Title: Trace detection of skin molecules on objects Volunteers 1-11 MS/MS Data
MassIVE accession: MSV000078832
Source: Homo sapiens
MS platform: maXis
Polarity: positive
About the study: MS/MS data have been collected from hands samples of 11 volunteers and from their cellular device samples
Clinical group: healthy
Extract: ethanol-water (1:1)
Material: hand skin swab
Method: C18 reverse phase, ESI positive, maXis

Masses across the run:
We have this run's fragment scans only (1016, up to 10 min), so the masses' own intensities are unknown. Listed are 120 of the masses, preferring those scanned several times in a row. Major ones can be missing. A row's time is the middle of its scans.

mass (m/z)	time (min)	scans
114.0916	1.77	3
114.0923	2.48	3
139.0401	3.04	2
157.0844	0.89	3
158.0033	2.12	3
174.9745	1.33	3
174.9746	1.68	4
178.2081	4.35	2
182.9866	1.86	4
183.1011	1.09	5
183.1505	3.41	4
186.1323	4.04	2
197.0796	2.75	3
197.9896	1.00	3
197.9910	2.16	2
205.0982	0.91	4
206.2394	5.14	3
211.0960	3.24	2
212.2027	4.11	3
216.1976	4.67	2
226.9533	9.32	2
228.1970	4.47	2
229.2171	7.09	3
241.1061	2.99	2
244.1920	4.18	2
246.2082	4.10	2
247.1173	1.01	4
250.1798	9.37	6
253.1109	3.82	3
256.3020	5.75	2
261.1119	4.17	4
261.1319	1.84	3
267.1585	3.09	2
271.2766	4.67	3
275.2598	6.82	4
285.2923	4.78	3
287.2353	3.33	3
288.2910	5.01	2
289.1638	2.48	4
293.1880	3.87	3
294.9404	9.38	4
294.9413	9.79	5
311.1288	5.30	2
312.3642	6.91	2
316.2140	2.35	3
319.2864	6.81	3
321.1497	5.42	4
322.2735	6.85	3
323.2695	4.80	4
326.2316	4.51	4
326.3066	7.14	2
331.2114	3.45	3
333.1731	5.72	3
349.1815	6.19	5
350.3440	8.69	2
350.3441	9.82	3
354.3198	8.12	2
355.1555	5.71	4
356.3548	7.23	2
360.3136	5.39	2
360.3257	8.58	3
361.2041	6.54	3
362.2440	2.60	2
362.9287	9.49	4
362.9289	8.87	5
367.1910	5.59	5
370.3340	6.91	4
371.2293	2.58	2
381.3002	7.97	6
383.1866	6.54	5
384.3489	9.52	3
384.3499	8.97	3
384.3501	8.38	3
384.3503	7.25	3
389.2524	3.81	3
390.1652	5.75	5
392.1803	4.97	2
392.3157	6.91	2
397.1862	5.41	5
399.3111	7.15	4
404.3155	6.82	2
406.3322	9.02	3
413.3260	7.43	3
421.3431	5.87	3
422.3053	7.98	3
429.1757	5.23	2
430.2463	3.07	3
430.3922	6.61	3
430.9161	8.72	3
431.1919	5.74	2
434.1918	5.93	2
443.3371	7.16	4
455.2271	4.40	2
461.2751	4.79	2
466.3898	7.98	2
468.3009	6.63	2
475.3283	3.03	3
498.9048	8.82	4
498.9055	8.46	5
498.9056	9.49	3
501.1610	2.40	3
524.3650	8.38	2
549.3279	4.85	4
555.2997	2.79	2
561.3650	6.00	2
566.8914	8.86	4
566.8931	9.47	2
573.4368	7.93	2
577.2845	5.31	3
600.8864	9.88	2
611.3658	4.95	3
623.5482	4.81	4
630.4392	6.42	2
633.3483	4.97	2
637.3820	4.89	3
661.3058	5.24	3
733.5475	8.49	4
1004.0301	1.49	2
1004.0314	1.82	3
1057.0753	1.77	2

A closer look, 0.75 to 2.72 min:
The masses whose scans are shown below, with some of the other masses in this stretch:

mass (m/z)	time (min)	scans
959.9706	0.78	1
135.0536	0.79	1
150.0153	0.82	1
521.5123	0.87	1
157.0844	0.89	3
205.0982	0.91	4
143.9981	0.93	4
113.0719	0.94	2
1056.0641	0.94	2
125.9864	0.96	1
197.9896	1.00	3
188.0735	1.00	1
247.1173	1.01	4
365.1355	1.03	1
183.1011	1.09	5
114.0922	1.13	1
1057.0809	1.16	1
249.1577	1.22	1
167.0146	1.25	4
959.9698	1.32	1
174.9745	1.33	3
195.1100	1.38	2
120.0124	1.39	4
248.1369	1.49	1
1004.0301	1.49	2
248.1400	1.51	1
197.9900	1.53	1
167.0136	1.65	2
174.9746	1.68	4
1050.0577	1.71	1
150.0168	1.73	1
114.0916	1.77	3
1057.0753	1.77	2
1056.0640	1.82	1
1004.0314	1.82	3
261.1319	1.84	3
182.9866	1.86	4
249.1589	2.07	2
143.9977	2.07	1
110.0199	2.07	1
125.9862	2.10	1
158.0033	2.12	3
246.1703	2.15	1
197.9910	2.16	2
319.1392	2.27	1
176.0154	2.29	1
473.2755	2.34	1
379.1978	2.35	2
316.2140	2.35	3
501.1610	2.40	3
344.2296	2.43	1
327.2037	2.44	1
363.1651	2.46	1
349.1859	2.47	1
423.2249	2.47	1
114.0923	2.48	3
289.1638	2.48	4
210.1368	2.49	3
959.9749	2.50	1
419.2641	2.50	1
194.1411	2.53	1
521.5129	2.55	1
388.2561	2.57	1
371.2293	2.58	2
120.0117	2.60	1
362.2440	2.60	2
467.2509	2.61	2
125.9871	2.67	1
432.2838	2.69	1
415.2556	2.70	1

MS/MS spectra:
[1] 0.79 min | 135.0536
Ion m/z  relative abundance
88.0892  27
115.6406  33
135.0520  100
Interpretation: Tentative composition C5H8N2NaO+. Another ion of the same compound would help confirm this.

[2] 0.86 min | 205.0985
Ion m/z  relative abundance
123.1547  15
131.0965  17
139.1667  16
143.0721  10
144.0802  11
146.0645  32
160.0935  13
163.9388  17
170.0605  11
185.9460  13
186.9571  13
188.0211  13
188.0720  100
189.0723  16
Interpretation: Likely formula C11H12N2O2 ([M+H]+, ion C11H13N2O2+).

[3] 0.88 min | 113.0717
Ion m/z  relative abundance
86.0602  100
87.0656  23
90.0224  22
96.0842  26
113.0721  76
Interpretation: Ion formula C5H9N2O+; adduct and structure open. A better scan would help confirm this.
Ranked candidates for C5H8N2O [M+H]+: morpholine-3-carbonitrile, N#CC1COCCN1 (14%); something else (86%)
Peaks: 86.0602 C4H8NO+; 113.0721 precursor

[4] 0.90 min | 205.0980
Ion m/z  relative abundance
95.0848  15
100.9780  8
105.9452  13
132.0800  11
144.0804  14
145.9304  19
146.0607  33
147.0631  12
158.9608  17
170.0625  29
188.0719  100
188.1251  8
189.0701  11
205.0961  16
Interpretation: Likely formula C11H12N2O2 ([M+H]+, ion C11H13N2O2+).

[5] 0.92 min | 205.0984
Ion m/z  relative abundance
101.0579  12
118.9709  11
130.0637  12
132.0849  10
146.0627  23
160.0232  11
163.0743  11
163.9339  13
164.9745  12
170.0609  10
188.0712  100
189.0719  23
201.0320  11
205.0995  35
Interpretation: Tentatively 2-(1H-indol-3-ylmethylamino)acetic acid, O=C(O)CNCc1c[nH]c2ccccc12 (C11H12N2O2, [M+H]+).

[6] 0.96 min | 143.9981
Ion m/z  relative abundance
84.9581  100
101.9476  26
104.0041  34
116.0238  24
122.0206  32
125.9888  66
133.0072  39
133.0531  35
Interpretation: Likely inorganic or metal-containing ion. A better scan would help confirm this.

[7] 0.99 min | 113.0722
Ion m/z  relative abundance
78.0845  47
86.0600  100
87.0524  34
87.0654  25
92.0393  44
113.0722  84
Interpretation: Likely formula C5H8N2O ([M+H]+, ion C5H9N2O+).

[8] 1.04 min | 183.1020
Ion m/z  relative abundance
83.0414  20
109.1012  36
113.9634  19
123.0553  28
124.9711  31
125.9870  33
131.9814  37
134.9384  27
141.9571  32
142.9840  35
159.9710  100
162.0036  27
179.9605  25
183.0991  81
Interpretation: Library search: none. Formula: undetermined. Precursor loses C2H2O3 to 109.1012.

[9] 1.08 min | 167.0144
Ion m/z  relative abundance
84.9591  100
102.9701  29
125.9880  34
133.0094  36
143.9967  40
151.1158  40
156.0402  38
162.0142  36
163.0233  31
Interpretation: Likely calcium adduct ion: CaC5H7N2O2+. A better scan would help confirm this.

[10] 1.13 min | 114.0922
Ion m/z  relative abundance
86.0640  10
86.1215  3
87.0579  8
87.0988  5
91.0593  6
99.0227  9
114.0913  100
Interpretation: Tentative composition C6H12NO+.

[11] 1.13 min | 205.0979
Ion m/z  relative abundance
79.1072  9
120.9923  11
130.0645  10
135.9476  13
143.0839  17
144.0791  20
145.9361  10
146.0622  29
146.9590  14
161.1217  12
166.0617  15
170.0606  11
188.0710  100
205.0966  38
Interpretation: Likely 2-(1H-indol-3-ylmethylamino)acetic acid, O=C(O)CNCc1c[nH]c2ccccc12 (C11H12N2O2, [M+H]+).

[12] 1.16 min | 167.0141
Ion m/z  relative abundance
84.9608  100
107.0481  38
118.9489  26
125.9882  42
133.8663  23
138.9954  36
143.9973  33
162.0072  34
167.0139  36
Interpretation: Likely calcium adduct ion: CaC5H7N2O2+. A better scan would help confirm this.

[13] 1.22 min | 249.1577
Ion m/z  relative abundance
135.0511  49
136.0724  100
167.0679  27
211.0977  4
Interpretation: Tentative composition C12H22N2NaO2+. Another ion of the same compound would help confirm this.
Peaks: 136.0724 C6H11NNaO+

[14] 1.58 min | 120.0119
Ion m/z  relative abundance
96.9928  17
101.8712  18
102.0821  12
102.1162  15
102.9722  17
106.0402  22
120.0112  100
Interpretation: Tentative composition C3H6NO2S+. A better scan would help confirm this.

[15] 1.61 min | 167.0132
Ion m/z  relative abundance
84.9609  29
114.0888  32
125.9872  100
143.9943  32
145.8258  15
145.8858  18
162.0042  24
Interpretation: Likely calcium adduct ion: CaC5H7N2O2+. A better scan would help confirm this.

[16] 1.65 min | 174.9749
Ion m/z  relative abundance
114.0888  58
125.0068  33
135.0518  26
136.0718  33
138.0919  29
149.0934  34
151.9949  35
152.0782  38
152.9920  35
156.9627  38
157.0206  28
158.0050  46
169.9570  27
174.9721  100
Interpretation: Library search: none. Formula: undetermined. Precursor loses H2O to 156.9627.

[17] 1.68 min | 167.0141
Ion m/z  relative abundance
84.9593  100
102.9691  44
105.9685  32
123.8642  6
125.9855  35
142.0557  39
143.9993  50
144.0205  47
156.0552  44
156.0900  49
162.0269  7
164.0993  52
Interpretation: Likely calcium adduct ion: CaC5H7N2O2+. A better scan would help confirm this.

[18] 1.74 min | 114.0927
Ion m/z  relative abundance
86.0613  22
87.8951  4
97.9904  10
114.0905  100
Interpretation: Ion formula C6H12NO+; adduct and structure open. A better scan would help confirm this.

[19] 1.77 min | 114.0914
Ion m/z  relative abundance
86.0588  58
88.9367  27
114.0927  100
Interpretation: Ion formula C6H12NO+; adduct and structure open. A better scan would help confirm this.

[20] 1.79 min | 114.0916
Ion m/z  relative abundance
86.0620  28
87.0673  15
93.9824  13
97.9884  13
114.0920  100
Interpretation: Ion formula C6H12NO+; adduct and structure open. A better scan would help confirm this.

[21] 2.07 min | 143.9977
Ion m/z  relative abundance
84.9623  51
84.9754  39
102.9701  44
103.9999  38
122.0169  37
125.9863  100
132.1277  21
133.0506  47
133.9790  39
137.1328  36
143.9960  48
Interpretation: Likely inorganic or metal-containing ion. A better scan would help confirm this.

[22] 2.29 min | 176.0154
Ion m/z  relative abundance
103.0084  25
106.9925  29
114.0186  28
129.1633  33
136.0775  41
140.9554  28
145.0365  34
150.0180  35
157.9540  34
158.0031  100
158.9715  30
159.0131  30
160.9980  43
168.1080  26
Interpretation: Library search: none. Formula: undetermined. Precursor loses H2O to 158.0031.

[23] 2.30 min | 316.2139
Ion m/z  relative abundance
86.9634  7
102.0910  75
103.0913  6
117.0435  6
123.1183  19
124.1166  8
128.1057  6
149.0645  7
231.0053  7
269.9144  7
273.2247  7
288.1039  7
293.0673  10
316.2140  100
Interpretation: Tentative composition C16H30NO5+. A better scan would help confirm this.
Ranked candidates for C16H29NO5 [M+H]+: COC(=O)CCC(=O)OCCN1C(C)(C)CC(O)CC1(C)C (21%); C=C(CC(=O)OC)OOCCN1C(C)(C)CC(O)CC1(C)C (4%); something else (75%)
Peaks: 102.0910 C5H12NO+; 316.2140 precursor

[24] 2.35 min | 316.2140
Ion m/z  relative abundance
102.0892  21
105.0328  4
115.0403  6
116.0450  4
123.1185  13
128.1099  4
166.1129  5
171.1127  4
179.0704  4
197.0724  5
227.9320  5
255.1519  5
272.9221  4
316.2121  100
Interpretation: Tentative composition C16H30NO5+. A better scan would help confirm this.

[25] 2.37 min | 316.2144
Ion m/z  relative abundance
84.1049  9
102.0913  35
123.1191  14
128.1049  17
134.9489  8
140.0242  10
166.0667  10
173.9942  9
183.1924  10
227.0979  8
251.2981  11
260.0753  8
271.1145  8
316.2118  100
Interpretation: Tentative composition C16H30NO5+. This spectrum alone may not be enough to confirm it.

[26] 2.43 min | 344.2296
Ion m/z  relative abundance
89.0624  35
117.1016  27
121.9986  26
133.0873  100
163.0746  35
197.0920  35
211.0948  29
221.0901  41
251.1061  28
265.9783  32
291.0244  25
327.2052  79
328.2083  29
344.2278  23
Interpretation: Tentative composition C14H34NO8+. Another ion of the same compound would help confirm this.

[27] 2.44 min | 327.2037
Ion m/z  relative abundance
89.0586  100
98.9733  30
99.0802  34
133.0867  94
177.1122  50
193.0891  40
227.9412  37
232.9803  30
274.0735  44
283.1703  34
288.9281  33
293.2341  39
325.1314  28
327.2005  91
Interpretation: Tentatively heptaethylene glycol, OCCOCCOCCOCCOCCOCCOCCO (C14H30O8, [M+H]+).

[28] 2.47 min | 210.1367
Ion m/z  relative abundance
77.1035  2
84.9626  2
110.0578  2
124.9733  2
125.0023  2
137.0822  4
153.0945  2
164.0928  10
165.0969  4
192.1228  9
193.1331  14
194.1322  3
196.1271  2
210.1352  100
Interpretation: Tentatively minoxidil, N=c1nc(N2CCCCC2)cc(N)n1O (C9H15N5O, [M+H]+).

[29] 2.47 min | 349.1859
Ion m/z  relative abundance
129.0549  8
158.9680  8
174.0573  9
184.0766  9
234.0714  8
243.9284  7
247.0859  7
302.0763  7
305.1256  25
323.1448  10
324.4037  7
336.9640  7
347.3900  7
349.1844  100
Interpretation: Comes out with scan 27, and the two masses fit one molecule, C14H30O8, as [M+H]+ there and [M+Na]+ here. From this scan alone: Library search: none. Formula: undetermined.

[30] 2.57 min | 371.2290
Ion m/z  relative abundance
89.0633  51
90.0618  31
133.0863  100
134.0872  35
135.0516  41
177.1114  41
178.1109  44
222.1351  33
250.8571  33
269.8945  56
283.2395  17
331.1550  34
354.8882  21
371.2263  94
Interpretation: Ion formula C16H35O9+; adduct and structure open. A better scan would help confirm this. Much of the strong signal is not assigned to this ion.

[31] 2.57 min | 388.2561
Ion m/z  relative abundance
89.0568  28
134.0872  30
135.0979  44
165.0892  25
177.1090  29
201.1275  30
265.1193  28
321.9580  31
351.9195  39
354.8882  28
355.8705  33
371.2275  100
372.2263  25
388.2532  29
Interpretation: Tentative composition C16H38NO9+. This spectrum alone may not be enough to confirm it. Much of the strong signal is not assigned to this ion.

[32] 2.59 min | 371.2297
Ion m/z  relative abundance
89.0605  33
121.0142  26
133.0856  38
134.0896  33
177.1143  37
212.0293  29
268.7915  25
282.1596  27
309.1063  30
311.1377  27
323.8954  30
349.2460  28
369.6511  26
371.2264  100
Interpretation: Tentative composition C16H35O9+. Much of the strong signal is not assigned to this ion.

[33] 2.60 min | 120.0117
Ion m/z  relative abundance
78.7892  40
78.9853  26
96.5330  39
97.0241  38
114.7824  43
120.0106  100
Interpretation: Tentative composition C3H6NO2S+. A better scan would help confirm this. Much of the strong signal is not assigned to this ion.

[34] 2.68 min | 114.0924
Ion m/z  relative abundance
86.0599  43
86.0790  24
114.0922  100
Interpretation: Likely formula C6H11NO ([M+H]+, ion C6H12NO+). A better scan would help confirm this.
Ranked candidates for C6H11NO [M+H]+: 1-Ethyl-2-pyrrolidinone, CCN1CCCC1=O (11%); something else (89%)
Peaks: 86.0599 C4H8NO+; 114.0922 precursor

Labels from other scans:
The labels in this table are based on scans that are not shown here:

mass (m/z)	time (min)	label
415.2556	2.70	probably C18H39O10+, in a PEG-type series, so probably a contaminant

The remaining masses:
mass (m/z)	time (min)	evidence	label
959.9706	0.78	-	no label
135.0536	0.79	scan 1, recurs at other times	tentatively C5H8N2NaO+ (perhaps background, or a peak's tail)
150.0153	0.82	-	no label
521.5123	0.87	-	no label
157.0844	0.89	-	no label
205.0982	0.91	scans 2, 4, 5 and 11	likely 2-(1H-indol-3-ylmethylamino)acetic acid, C11H12N2O2 [M+H]+
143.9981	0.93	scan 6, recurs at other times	probably an inorganic or metal-containing ion (perhaps background, or a peak's tail)
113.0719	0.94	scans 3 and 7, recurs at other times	probably C5H8N2O [M+H]+ (perhaps background, or a peak's tail)
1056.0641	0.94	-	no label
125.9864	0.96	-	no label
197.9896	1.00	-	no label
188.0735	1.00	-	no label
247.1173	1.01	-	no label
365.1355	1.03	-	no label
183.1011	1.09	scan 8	no label
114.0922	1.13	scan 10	tentatively C6H12NO+
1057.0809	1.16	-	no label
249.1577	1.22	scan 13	tentatively C12H22N2NaO2+
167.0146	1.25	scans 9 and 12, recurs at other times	probably a calcium adduct ion (perhaps background, or a peak's tail)
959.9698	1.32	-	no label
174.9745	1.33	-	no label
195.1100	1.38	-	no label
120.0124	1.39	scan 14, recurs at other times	tentatively C3H6NO2S+ (perhaps background, or a peak's tail)
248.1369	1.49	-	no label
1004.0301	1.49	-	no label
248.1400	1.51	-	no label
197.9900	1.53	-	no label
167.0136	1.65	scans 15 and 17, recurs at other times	probably a calcium adduct ion (perhaps background, or a peak's tail)
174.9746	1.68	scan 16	no label
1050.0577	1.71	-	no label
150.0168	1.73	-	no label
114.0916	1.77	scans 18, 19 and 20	probably C6H12NO+
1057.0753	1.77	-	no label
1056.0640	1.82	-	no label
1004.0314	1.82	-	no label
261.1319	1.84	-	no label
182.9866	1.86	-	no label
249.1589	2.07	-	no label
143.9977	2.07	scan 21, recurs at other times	probably an inorganic or metal-containing ion (perhaps background, or a peak's tail)
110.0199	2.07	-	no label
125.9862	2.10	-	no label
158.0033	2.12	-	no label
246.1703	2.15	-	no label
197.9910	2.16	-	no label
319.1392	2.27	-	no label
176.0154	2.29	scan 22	no label
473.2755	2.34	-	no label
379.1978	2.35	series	likely a PEG-type polymer or detergent, in a series with steps of C2H4O
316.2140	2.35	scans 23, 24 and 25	tentatively C16H30NO5+
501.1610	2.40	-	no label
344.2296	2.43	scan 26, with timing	probably [M+NH4]+ of the molecule that gives 327.2037 (tentatively heptaethylene glycol), usually a lab contaminant
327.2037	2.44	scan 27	tentatively heptaethylene glycol, C14H30O8 [M+H]+, usually a lab contaminant
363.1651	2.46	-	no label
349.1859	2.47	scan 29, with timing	probably [M+Na]+ of the molecule that gives 327.2037 (tentatively heptaethylene glycol), usually a lab contaminant
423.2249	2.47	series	likely a PEG-type polymer or detergent, in a series with steps of C2H4O
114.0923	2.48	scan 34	probably C6H11NO [M+H]+
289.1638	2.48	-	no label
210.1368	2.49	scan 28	tentatively minoxidil, C9H15N5O [M+H]+
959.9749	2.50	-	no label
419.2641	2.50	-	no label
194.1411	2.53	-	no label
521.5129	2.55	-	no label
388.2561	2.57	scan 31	tentatively C16H38NO9+ (the spectrum may be mixed)
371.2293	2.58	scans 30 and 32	probably C16H35O9+ (the spectrum may be mixed), in a PEG-type series, so probably a contaminant
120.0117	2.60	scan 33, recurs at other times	tentatively C3H6NO2S+ (the spectrum may be mixed) (perhaps background, or a peak's tail)
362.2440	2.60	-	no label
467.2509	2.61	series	likely a PEG-type polymer or detergent, in a series with steps of C2H4O
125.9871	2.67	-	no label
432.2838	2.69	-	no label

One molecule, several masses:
- At 2.44 min, 3 masses probably come from one molecule, tentatively heptaethylene glycol (C14H30O8), usually a lab contaminant: 327.2037 [M+H]+, 349.1859 [M+Na]+ and 344.2296 [M+NH4]+.